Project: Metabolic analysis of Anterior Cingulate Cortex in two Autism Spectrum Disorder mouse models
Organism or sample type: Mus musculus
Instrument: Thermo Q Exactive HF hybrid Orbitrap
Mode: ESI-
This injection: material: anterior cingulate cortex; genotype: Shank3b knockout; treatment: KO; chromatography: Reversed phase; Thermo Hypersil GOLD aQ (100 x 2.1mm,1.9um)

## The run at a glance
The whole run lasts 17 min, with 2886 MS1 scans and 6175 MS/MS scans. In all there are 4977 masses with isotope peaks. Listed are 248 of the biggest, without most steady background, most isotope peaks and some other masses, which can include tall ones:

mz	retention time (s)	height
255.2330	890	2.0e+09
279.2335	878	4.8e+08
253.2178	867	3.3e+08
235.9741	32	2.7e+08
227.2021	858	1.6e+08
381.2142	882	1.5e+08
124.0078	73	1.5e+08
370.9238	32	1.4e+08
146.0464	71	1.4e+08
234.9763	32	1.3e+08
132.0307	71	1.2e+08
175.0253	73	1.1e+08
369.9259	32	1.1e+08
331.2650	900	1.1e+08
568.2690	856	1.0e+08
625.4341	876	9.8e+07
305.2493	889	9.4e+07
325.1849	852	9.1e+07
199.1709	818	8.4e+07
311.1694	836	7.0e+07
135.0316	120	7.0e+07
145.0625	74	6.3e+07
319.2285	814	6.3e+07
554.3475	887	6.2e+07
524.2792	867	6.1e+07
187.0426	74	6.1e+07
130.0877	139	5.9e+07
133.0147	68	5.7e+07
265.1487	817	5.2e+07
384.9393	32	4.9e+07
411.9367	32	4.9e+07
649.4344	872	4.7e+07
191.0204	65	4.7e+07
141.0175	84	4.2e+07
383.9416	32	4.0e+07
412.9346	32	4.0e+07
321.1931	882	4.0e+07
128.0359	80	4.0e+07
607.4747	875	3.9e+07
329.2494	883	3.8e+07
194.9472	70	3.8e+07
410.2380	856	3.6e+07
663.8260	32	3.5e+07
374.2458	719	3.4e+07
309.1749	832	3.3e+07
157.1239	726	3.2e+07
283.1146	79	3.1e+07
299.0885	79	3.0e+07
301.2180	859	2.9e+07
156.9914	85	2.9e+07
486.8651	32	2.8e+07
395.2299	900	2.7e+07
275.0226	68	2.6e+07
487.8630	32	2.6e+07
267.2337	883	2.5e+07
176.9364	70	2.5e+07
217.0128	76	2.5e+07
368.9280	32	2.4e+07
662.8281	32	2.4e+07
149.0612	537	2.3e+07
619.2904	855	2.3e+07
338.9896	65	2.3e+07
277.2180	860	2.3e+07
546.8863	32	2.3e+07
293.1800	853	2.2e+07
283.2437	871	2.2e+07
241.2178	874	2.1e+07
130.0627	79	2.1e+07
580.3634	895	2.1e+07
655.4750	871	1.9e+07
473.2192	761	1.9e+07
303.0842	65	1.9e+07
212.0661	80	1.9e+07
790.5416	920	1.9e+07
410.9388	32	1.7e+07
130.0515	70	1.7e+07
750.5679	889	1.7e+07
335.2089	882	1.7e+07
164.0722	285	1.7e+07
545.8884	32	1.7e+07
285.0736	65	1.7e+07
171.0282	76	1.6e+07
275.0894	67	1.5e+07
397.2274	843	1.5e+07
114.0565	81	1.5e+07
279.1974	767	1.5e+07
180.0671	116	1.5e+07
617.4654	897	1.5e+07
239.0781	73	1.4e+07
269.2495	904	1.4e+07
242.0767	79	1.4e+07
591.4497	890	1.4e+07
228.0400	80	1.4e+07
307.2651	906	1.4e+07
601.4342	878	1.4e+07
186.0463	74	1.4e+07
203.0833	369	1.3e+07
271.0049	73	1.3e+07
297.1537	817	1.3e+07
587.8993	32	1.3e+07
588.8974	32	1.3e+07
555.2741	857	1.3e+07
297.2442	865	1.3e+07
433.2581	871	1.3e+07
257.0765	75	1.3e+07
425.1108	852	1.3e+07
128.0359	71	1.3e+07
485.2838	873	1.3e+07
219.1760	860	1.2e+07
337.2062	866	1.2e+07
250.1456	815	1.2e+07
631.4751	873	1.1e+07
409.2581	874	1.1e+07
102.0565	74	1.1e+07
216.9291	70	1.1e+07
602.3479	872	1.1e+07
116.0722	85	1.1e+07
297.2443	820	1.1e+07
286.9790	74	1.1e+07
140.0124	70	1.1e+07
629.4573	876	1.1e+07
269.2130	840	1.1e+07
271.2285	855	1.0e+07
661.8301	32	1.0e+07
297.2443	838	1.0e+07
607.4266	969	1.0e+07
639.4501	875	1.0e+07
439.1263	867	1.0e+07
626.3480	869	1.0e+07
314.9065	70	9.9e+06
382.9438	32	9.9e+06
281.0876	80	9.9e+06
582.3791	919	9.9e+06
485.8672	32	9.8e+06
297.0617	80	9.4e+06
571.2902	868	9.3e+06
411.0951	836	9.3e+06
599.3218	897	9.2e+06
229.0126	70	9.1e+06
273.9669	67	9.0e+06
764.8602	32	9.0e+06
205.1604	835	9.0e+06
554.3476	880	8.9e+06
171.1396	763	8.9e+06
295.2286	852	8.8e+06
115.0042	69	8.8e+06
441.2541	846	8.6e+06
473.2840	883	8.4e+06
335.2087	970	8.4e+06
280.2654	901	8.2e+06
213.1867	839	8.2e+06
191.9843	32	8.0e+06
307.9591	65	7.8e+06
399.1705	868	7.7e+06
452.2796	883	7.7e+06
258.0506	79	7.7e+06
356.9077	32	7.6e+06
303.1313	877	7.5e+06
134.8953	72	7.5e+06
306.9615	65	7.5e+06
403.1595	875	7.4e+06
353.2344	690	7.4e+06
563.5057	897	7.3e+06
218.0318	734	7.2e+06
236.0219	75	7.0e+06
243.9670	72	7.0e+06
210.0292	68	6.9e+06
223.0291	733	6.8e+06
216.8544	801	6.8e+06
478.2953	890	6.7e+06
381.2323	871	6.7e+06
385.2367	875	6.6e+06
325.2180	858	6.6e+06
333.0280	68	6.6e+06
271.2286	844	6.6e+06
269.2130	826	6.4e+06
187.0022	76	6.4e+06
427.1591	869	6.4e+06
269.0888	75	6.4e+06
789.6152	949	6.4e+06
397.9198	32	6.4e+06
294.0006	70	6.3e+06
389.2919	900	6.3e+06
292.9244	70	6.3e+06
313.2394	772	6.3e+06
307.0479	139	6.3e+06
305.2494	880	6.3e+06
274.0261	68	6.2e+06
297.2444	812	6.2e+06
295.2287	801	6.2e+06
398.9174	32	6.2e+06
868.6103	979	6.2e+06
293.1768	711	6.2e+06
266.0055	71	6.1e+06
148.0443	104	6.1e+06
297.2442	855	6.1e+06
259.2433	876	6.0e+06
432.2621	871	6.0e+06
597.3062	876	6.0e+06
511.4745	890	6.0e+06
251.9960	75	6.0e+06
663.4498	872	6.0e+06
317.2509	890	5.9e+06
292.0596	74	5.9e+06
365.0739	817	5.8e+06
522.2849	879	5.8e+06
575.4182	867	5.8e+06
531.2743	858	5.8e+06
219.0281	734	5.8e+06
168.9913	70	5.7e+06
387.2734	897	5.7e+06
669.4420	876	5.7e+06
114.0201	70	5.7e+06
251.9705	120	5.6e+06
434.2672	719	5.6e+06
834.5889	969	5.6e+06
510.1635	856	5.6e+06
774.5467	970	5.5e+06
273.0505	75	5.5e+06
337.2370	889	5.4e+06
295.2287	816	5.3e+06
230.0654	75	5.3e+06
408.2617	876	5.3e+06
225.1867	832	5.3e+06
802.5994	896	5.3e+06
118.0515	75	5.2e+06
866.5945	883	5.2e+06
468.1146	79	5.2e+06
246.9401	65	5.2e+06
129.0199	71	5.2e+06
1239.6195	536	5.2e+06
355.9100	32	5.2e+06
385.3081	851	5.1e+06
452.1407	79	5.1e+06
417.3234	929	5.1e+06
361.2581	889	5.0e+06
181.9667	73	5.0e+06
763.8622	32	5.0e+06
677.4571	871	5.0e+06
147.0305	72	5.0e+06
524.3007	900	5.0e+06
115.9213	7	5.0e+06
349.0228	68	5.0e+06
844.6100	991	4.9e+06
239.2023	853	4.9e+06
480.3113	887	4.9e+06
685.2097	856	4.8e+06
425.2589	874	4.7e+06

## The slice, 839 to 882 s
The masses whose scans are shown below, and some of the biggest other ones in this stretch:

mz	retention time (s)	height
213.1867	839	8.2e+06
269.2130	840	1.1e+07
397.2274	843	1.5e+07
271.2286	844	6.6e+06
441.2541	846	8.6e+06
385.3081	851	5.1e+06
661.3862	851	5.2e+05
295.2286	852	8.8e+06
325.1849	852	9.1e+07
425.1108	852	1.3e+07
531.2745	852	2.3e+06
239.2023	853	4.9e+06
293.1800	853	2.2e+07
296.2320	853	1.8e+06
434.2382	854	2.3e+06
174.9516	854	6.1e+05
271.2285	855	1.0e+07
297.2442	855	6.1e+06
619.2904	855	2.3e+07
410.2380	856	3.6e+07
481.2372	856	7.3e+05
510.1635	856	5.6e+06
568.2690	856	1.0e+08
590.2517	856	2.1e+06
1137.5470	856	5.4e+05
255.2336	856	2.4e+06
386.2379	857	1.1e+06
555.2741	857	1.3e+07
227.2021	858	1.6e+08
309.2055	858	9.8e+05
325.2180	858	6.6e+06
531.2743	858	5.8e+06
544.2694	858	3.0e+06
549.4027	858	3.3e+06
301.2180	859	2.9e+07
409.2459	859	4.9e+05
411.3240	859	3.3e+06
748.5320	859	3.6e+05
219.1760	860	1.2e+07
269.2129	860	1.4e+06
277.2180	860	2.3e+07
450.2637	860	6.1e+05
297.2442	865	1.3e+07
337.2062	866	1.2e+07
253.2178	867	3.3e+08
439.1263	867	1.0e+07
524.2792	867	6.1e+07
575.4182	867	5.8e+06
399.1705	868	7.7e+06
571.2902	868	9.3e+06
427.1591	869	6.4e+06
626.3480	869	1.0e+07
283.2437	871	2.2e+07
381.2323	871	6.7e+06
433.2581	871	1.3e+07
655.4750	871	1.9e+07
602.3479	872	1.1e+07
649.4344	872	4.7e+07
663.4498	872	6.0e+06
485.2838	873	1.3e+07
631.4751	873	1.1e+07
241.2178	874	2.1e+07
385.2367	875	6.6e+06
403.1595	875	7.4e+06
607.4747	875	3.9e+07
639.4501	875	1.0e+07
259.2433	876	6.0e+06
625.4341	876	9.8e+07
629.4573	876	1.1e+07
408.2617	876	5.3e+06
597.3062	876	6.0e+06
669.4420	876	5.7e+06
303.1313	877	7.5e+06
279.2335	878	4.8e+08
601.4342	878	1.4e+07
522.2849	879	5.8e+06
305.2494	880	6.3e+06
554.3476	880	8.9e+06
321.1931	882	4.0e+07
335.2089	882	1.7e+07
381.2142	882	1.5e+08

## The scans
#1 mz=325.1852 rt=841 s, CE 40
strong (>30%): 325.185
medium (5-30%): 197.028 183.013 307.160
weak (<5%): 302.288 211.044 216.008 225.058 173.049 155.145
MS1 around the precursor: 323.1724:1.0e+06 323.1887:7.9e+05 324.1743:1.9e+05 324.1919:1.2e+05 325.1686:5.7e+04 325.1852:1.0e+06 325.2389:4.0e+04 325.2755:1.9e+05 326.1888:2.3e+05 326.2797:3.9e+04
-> C18H29O3S-; most likely C18H30O3S as [M-H]-. No structure assigned. Likely class: Benzene and substituted derivatives.
Chance of each structure for C18H30O3S [M-H]-: 4-dodecan-3-ylbenzenesulfonic acid, CCCCCCCCCC(CC)c1ccc(S(=O)(=O)O)cc1, p=28%; none of these, p=72%
Peaks: 325.185 = C18H29O3S- (precursor); 211.044 = C10H11O3S-; 197.028 = C9H9O3S-; 183.013 = C8H7O3S-; 155.145 = C10H19O-

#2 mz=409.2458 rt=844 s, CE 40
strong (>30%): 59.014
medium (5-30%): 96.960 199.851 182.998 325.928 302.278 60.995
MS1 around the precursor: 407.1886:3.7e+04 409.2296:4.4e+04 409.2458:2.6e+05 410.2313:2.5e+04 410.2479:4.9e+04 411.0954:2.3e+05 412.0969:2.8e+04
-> Candidate ion formulas, none certain: C19H37O9- 0.33. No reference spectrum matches.

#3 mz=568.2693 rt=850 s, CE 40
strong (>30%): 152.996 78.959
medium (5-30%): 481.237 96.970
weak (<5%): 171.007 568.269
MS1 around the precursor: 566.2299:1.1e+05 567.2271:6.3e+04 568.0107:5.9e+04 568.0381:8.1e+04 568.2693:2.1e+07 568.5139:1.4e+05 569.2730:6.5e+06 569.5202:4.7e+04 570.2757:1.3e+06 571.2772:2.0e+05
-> Probably LPS 22:6, C28H44NO9P, as [M-H]-.
Peaks: 568.269 = C28H43NO9P- (precursor); 481.237 = C25H38O7P- (C3H5NO2 lost); 171.007 = C3H8O6P-; 152.996 = C3H6O5P-; 96.970 = H2O4P-; 78.959 = O3P-

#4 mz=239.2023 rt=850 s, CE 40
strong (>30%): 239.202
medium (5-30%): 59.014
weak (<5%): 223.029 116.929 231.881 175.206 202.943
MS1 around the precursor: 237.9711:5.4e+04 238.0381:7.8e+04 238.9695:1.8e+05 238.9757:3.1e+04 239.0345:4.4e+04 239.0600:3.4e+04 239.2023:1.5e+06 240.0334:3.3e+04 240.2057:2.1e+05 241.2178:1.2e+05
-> Ion formula C15H27O2-; adduct and structure open.
Peaks: 239.202 = C15H27O2- (precursor); 59.014 = C2H3O2-

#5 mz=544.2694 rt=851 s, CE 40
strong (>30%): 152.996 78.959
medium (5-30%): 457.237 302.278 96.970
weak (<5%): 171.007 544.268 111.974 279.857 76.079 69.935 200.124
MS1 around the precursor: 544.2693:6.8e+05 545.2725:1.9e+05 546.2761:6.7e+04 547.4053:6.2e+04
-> Ion formula C26H43NO9P-; adduct and structure open. Likely class: Glycerophospholipids.
Peaks: 544.268 = C26H43NO9P- (precursor); 457.237 = C23H38O7P- (C3H5NO2 lost); 171.007 = C3H8O6P-; 152.996 = C3H6O5P-; 96.970 = H2O4P-; 78.959 = O3P-

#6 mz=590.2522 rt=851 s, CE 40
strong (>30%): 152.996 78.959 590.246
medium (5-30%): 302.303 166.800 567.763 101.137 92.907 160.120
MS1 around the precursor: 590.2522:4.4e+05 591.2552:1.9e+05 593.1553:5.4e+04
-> Appears at about the same time as scan 3, and together they fit one molecule, C28H44NO9P, as [M-H]- there and [M+Na-2H]- here. Tentatively the lipid LPS 22:6 (C28H44NO9P, [M+Na-2H]-). Another ion of the same compound would help confirm this.
Peaks: 590.246 = C28H42NNaO9P- (precursor); 78.959 = O3P-

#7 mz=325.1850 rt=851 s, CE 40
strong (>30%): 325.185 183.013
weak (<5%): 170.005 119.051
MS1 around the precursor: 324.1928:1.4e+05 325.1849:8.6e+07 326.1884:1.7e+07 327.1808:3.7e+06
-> C18H29O3S-; most likely C18H30O3S as [M-H]-. No structure assigned. Likely class: Benzene and substituted derivatives.
Chance of each structure for C18H30O3S [M-H]-: 4-dodecan-6-ylbenzenesulfonic acid, CCCCCCC(CCCCC)c1ccc(S(=O)(=O)O)cc1, p=24%; 4-dodecan-3-ylbenzenesulfonic acid, CCCCCCCCCC(CC)c1ccc(S(=O)(=O)O)cc1, p=13%; 4-dodecan-5-ylbenzenesulfonic acid, CCCCCCCC(CCCC)c1ccc(S(=O)(=O)O)cc1, p=11%; Dodecylbenzenesulfonic acid, CCCCCCCCCCCCc1ccc(S(=O)(=O)O)cc1, p=5%; 4-dodecan-4-ylbenzenesulfonic acid, CCCCCCCCC(CCC)c1ccc(S(=O)(=O)O)cc1, p=4%; none of these, p=43%
Peaks: 325.185 = C18H29O3S- (precursor); 183.013 = C8H7O3S-

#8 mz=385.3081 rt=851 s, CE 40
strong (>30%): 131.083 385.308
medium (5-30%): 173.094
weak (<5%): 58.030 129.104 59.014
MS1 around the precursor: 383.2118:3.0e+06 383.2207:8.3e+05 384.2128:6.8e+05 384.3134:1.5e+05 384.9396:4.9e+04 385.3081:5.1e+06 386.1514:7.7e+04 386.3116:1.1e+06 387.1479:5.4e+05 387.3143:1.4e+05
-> [M-H]- of C21H42N2O4; probably 3-hydroxyhexadecanoyl ornithine, CCCCCCCCCCCCCC(O)CC(=O)NC(CCCN)C(=O)O or a near isomer. Likely class: Carboxylic acids and derivatives.
Chance of each structure for C21H42N2O4 [M-H]-: 3-hydroxyhexadecanoyl ornithine, CCCCCCCCCCCCCC(O)CC(=O)NC(CCCN)C(=O)O, p=50%; none of these, p=50%
Peaks: 385.308 = C21H41N2O4- (precursor); 173.094 = C7H13N2O3-; 131.083 = C5H11N2O2-; 129.104 = C6H13N2O-; 58.030 = C2H4NO-

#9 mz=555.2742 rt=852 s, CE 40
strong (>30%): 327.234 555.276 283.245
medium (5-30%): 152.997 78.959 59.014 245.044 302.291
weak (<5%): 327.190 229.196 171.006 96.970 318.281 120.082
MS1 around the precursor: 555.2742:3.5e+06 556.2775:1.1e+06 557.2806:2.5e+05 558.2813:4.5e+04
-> Level 3: LPG 22:6 | C28H45O9P | [M-H]-.
Peaks: 555.276 = C28H44O9P- (precursor); 327.234 = C22H31O2-; 283.245 = C21H31-; 245.044 = C6H14O8P-; 229.196 = C17H25-; 152.997 = C3H6O5P-; 78.959 = O3P-; 59.014 = C2H3O2-

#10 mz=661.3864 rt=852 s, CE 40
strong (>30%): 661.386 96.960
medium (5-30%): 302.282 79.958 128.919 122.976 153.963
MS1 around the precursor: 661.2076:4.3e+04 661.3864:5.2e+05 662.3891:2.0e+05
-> C30H61O13S-; most likely C30H62O13S as [M-H]-. No structure assigned. Likely class: Organic sulfuric acids and derivatives.
Chance of each structure for C30H62O13S [M-H]-: CCCCCCCCCCCCOCCOCCOCCOCCOCCOCCOCCOCCOCCOS(=O)(=O)O, p=47%; none of these, p=53%
Peaks: 661.386 = C30H61O13S- (precursor); 122.976 = C2H3O4S-; 96.960 = HO4S-

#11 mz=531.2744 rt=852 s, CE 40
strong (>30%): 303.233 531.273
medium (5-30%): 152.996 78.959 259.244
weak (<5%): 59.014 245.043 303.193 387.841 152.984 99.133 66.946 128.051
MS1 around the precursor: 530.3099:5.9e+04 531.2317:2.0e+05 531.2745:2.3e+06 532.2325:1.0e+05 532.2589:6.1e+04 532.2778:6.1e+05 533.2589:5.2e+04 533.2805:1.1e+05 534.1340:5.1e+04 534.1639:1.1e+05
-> [M-H]- of LPG 20:4, C26H45O9P (rule-based lipid annotation). Double-bond position and branching are not determined.
Peaks: 531.273 = C26H44O9P- (precursor); 303.233 = C20H31O2-; 259.244 = C19H31-; 152.996 = C3H6O5P-; 78.959 = O3P-; 59.014 = C2H3O2-

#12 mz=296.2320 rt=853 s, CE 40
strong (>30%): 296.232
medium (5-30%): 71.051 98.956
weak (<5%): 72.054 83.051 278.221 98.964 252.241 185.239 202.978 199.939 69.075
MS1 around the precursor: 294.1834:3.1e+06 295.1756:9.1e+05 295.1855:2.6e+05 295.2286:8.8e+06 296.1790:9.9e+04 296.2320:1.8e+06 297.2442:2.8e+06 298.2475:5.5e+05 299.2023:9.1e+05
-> Ion formula C18H31O3-; adduct and structure open. What was isolated is the M+1 isotope of that ion.

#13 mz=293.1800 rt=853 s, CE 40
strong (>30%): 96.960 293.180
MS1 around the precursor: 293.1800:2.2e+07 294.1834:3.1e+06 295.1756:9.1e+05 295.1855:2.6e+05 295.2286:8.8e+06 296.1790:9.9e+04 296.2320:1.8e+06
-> C14H29O4S-; most likely C14H30O4S as [M-H]-. No structure assigned. Likely class: Organic sulfuric acids and derivatives.
Peaks: 293.180 = C14H29O4S- (precursor); 96.960 = HO4S-

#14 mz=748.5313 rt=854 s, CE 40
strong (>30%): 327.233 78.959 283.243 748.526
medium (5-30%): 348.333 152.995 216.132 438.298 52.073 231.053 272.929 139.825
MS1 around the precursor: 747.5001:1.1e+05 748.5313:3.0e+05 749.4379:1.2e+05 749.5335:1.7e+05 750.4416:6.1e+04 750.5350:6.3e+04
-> C43H75NO7P-; most likely C43H76NO7P as [M-H]-. No structure assigned.

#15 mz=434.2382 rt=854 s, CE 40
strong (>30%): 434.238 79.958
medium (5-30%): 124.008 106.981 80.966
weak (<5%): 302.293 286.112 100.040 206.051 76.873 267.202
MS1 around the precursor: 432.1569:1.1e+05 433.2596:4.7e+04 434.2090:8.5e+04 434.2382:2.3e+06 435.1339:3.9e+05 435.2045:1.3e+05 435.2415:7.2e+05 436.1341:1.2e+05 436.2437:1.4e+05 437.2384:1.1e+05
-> Tentatively the lipid FA 22:6 amide of taurine (C24H37NO4S, [M-H]-).
Peaks: 434.238 = C24H36NO4S- (precursor); 124.008 = C2H6NO3S-; 106.981 = C2H3O3S-; 80.966 = HO3S-

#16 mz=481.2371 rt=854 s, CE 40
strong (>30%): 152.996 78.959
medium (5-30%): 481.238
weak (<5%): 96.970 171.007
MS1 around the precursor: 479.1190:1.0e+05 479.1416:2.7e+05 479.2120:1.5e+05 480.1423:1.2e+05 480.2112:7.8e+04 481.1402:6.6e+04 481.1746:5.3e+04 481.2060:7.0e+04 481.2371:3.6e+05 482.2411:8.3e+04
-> Appears at about the same time as scan 3, whose fragments include this mass, so it may be a piece broken off in the ion source. From this scan alone: Ion formula C25H38O7P-; adduct and structure open. Likely class: Glycerophospholipids.
Peaks: 481.238 = C25H38O7P- (precursor); 152.996 = C3H6O5P-; 96.970 = H2O4P-; 78.959 = O3P-

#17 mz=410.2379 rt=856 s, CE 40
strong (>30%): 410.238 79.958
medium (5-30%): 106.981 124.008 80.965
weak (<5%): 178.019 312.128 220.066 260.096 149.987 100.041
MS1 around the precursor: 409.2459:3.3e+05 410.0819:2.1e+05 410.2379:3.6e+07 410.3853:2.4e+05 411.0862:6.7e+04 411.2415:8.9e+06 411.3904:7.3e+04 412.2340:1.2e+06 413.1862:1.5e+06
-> Tentatively the lipid FA 20:4 amide of taurine (C22H37NO4S, [M-H]-).
Peaks: 410.238 = C22H36NO4S- (precursor); 124.008 = C2H6NO3S-; 106.981 = C2H3O3S-; 80.965 = HO3S-

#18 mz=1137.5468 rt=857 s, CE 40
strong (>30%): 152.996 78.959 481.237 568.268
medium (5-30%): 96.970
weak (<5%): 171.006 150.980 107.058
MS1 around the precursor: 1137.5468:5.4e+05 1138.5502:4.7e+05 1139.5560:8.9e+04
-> Elutes with scan 3, and together they fit one molecule, C28H44NO9P, as [M-H]- there and [2M-H]- here. The ion is then C56H87N2O18P2-.
Peaks: 171.006 = C3H8O6P-; 152.996 = C3H6O5P-; 96.970 = H2O4P-; 78.959 = O3P-

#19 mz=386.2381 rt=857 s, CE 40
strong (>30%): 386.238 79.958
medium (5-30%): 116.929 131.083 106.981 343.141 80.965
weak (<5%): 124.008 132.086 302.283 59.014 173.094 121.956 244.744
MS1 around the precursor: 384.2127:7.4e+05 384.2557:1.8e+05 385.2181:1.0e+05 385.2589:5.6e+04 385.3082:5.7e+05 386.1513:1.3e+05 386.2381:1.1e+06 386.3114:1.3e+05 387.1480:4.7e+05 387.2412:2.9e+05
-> Tentatively the lipid FA 18:2 amide of taurine (C20H37NO4S, [M-H]-).
Peaks: 386.238 = C20H36NO4S- (precursor); 124.008 = C2H6NO3S-; 121.956 = CNO4S-; 106.981 = C2H3O3S-; 80.965 = HO3S-; 59.014 = C2H3O2-

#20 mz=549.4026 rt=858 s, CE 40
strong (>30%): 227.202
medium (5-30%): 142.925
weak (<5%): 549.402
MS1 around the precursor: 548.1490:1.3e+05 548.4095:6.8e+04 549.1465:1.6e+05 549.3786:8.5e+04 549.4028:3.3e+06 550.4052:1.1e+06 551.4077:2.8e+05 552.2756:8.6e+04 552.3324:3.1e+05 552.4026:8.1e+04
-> Candidate ion formulas, none certain: C29H57O9- 0.90. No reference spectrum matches.

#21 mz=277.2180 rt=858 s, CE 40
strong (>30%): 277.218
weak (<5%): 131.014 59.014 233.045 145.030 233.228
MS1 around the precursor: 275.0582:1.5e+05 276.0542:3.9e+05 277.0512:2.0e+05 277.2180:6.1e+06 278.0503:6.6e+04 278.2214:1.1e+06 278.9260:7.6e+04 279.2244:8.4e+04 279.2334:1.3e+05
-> Ion formula C18H29O2-; adduct and structure open. Another ion of the same compound would help confirm this.

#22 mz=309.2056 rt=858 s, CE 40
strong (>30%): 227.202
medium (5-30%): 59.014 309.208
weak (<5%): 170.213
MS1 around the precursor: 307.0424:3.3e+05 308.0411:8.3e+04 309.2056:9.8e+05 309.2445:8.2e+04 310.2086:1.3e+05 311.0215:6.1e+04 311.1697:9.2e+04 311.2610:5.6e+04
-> C16H30NaO4-; most likely C15H30O2 as [M-H+HCOONa]-. No structure assigned. Another ion of the same compound would help confirm this.
Peaks: 309.208 = C16H30NaO4- (precursor); 227.202 = C14H27O2- (C2H3NaO2 lost); 59.014 = C2H3O2-

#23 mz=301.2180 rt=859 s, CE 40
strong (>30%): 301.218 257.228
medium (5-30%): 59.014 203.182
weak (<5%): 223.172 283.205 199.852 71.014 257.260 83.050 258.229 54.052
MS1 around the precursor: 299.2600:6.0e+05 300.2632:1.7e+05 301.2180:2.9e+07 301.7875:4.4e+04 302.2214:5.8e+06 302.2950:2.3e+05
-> Lipid FA 20:5 (C20H30O2, [M-H]-); chains and positions are not fixed.
Peaks: 301.218 = C20H29O2- (precursor); 257.228 = C19H29- (CO2 lost); 223.172 = C14H23O2- (C6H6 lost); 203.182 = C15H23- (C5H6O2 lost); 59.014 = C2H3O2-

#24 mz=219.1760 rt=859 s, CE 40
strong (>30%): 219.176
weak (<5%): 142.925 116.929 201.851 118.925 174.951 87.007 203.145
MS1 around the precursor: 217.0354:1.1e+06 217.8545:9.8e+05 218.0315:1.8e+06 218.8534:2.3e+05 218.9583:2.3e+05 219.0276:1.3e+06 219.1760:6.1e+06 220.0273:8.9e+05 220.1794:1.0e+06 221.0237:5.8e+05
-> Ion formula C15H23O-; adduct and structure open.

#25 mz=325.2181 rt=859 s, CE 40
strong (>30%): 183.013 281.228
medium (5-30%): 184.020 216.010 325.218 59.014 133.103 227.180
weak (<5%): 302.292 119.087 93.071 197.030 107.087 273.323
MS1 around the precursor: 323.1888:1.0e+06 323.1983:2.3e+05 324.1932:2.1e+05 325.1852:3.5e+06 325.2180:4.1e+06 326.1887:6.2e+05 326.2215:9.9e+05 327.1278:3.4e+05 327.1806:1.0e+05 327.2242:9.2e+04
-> Losses from the precursor: CO2 to 281.228. Formula: undetermined. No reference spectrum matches.

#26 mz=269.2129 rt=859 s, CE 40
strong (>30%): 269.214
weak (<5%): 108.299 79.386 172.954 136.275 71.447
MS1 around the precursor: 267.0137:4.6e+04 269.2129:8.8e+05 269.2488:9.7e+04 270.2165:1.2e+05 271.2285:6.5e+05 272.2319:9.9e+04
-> Tentative composition C16H29O3-. This scan alone may not settle the call.

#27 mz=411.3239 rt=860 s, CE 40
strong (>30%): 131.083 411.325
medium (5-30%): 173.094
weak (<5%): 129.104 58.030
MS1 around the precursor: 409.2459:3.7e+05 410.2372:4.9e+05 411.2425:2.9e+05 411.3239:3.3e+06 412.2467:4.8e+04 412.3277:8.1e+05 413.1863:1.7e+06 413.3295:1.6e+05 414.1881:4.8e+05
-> C23H43N2O4-; most likely C23H44N2O4 as [M-H]-. No structure assigned. Likely class: Carboxylic acids and derivatives.
Peaks: 411.325 = C23H43N2O4- (precursor); 173.094 = C7H13N2O3-; 131.083 = C5H11N2O2-; 129.104 = C6H13N2O-; 58.030 = C2H4NO-

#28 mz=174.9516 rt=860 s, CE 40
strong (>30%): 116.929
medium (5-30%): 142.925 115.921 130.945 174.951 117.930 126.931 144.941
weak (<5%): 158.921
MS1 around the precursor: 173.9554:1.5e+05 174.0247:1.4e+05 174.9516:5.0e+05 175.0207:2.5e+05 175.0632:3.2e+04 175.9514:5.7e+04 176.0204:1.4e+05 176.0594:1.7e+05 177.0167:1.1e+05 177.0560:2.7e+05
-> Likely inorganic or metal-containing ion.

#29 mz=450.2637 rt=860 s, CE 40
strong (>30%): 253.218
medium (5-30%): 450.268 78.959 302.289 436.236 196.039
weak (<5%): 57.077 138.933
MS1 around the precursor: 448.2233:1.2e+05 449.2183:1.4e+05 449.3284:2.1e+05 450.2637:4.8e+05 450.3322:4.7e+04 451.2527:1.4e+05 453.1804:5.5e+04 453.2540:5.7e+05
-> Fragments are those of a lysophosphatidylethanolamine. Mass fits LPE 16:1, C21H42NO7P, as [M-H]-. Double-bond position and branching are not determined.
Peaks: 450.268 = C21H41NO7P- (precursor); 253.218 = C16H29O2-; 196.039 = C5H11NO5P-; 78.959 = O3P-

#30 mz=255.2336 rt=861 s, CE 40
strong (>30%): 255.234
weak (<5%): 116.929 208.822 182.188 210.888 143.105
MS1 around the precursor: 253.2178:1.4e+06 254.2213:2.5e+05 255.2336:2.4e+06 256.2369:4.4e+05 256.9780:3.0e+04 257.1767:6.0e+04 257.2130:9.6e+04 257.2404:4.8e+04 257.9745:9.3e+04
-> Tentative composition C16H31O2-. May be an in-source fragment.

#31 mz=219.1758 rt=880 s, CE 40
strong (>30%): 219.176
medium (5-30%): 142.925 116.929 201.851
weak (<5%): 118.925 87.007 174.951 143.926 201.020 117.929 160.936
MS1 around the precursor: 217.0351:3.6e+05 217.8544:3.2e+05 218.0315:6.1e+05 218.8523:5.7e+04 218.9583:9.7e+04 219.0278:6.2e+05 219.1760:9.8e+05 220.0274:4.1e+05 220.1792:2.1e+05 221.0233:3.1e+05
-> Ion formula C15H23O-; adduct and structure open.

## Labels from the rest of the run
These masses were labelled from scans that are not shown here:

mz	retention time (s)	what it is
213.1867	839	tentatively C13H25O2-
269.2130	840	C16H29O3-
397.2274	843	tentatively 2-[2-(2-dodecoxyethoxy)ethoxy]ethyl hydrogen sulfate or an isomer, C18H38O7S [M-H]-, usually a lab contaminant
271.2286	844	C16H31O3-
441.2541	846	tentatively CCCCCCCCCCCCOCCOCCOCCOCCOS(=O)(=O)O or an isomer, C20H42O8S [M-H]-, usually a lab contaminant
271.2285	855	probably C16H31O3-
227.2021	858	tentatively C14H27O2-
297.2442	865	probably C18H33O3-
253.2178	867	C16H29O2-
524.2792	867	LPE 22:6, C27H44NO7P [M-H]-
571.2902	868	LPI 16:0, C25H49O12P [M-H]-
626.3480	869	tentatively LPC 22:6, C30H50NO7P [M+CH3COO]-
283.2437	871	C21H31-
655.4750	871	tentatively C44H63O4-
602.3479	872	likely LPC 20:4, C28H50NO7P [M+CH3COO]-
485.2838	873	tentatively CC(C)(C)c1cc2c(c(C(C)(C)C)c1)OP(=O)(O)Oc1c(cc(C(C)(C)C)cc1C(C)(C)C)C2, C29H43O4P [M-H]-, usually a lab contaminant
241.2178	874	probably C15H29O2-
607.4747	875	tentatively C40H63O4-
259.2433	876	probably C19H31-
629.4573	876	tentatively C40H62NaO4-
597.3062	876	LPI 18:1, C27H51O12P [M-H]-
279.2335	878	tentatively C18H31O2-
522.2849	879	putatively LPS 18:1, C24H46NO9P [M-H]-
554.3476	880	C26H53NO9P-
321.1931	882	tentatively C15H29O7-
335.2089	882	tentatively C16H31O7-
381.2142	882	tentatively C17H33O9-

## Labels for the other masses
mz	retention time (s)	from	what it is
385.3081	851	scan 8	likely 3-hydroxyhexadecanoyl ornithine or an isomer, C21H42N2O4 [M-H]-
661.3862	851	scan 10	probably C30H62O13S [M-H]-
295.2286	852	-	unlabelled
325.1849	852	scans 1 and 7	probably C18H30O3S [M-H]-
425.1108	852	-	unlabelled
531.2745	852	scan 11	LPG 20:4, C26H45O9P [M-H]-
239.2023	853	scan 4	C15H27O2-
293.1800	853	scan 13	probably C14H30O4S [M-H]-
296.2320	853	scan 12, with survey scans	probably an isotope peak of 295.2286
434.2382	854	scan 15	tentatively FA 22:6 amide of taurine, C24H37NO4S [M-H]-
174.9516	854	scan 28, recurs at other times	probably an inorganic or metal-containing ion (perhaps background, or a peak's tail)
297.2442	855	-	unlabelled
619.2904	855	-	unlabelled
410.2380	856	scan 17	tentatively FA 20:4 amide of taurine, C22H37NO4S [M-H]-
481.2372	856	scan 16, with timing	C25H38O7P-, probably an in-source fragment of the molecule that gives 568.2690 (likely LPS 22:6)
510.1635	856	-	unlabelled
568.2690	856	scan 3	likely LPS 22:6, C28H44NO9P [M-H]-
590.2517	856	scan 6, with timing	probably [M+Na-2H]- of the molecule that gives 568.2690 (likely LPS 22:6)
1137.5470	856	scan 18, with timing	probably [2M-H]- of the molecule that gives 568.2690 (likely LPS 22:6)
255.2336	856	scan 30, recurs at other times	tentatively C16H31O2- (perhaps background, or a peak's tail)
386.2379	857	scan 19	tentatively FA 18:2 amide of taurine, C20H37NO4S [M-H]-
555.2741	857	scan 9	LPG 22:6, C28H45O9P [M-H]-
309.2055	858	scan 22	probably C15H30O2 [M-H+HCOONa]-
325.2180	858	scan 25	unlabelled
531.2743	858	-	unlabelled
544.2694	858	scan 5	C26H43NO9P-
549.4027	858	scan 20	unlabelled
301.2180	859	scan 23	FA 20:5, C20H30O2 [M-H]-
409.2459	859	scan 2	unlabelled
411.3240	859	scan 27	probably C23H44N2O4 [M-H]-
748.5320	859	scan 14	probably C43H76NO7P [M-H]-
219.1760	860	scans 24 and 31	probably C15H23O-
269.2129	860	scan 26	tentatively C16H29O3-
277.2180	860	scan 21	probably C18H29O2-
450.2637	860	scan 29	LPE 16:1, C21H42NO7P [M-H]-
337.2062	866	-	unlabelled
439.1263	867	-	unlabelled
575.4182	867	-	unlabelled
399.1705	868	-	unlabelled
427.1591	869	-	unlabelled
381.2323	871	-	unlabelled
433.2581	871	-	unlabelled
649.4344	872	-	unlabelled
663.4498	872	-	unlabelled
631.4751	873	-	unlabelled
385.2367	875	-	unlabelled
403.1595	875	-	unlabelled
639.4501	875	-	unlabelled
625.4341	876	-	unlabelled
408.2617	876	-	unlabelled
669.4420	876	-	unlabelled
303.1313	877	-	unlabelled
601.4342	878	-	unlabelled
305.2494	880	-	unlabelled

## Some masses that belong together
- At 856 s, 4 masses probably come from one molecule, likely LPS 22:6 (C28H44NO9P): 568.2690 [M-H]-, 590.2517 [M+Na-2H]-, 1137.5470 [2M-H]- and 481.2372 fragment.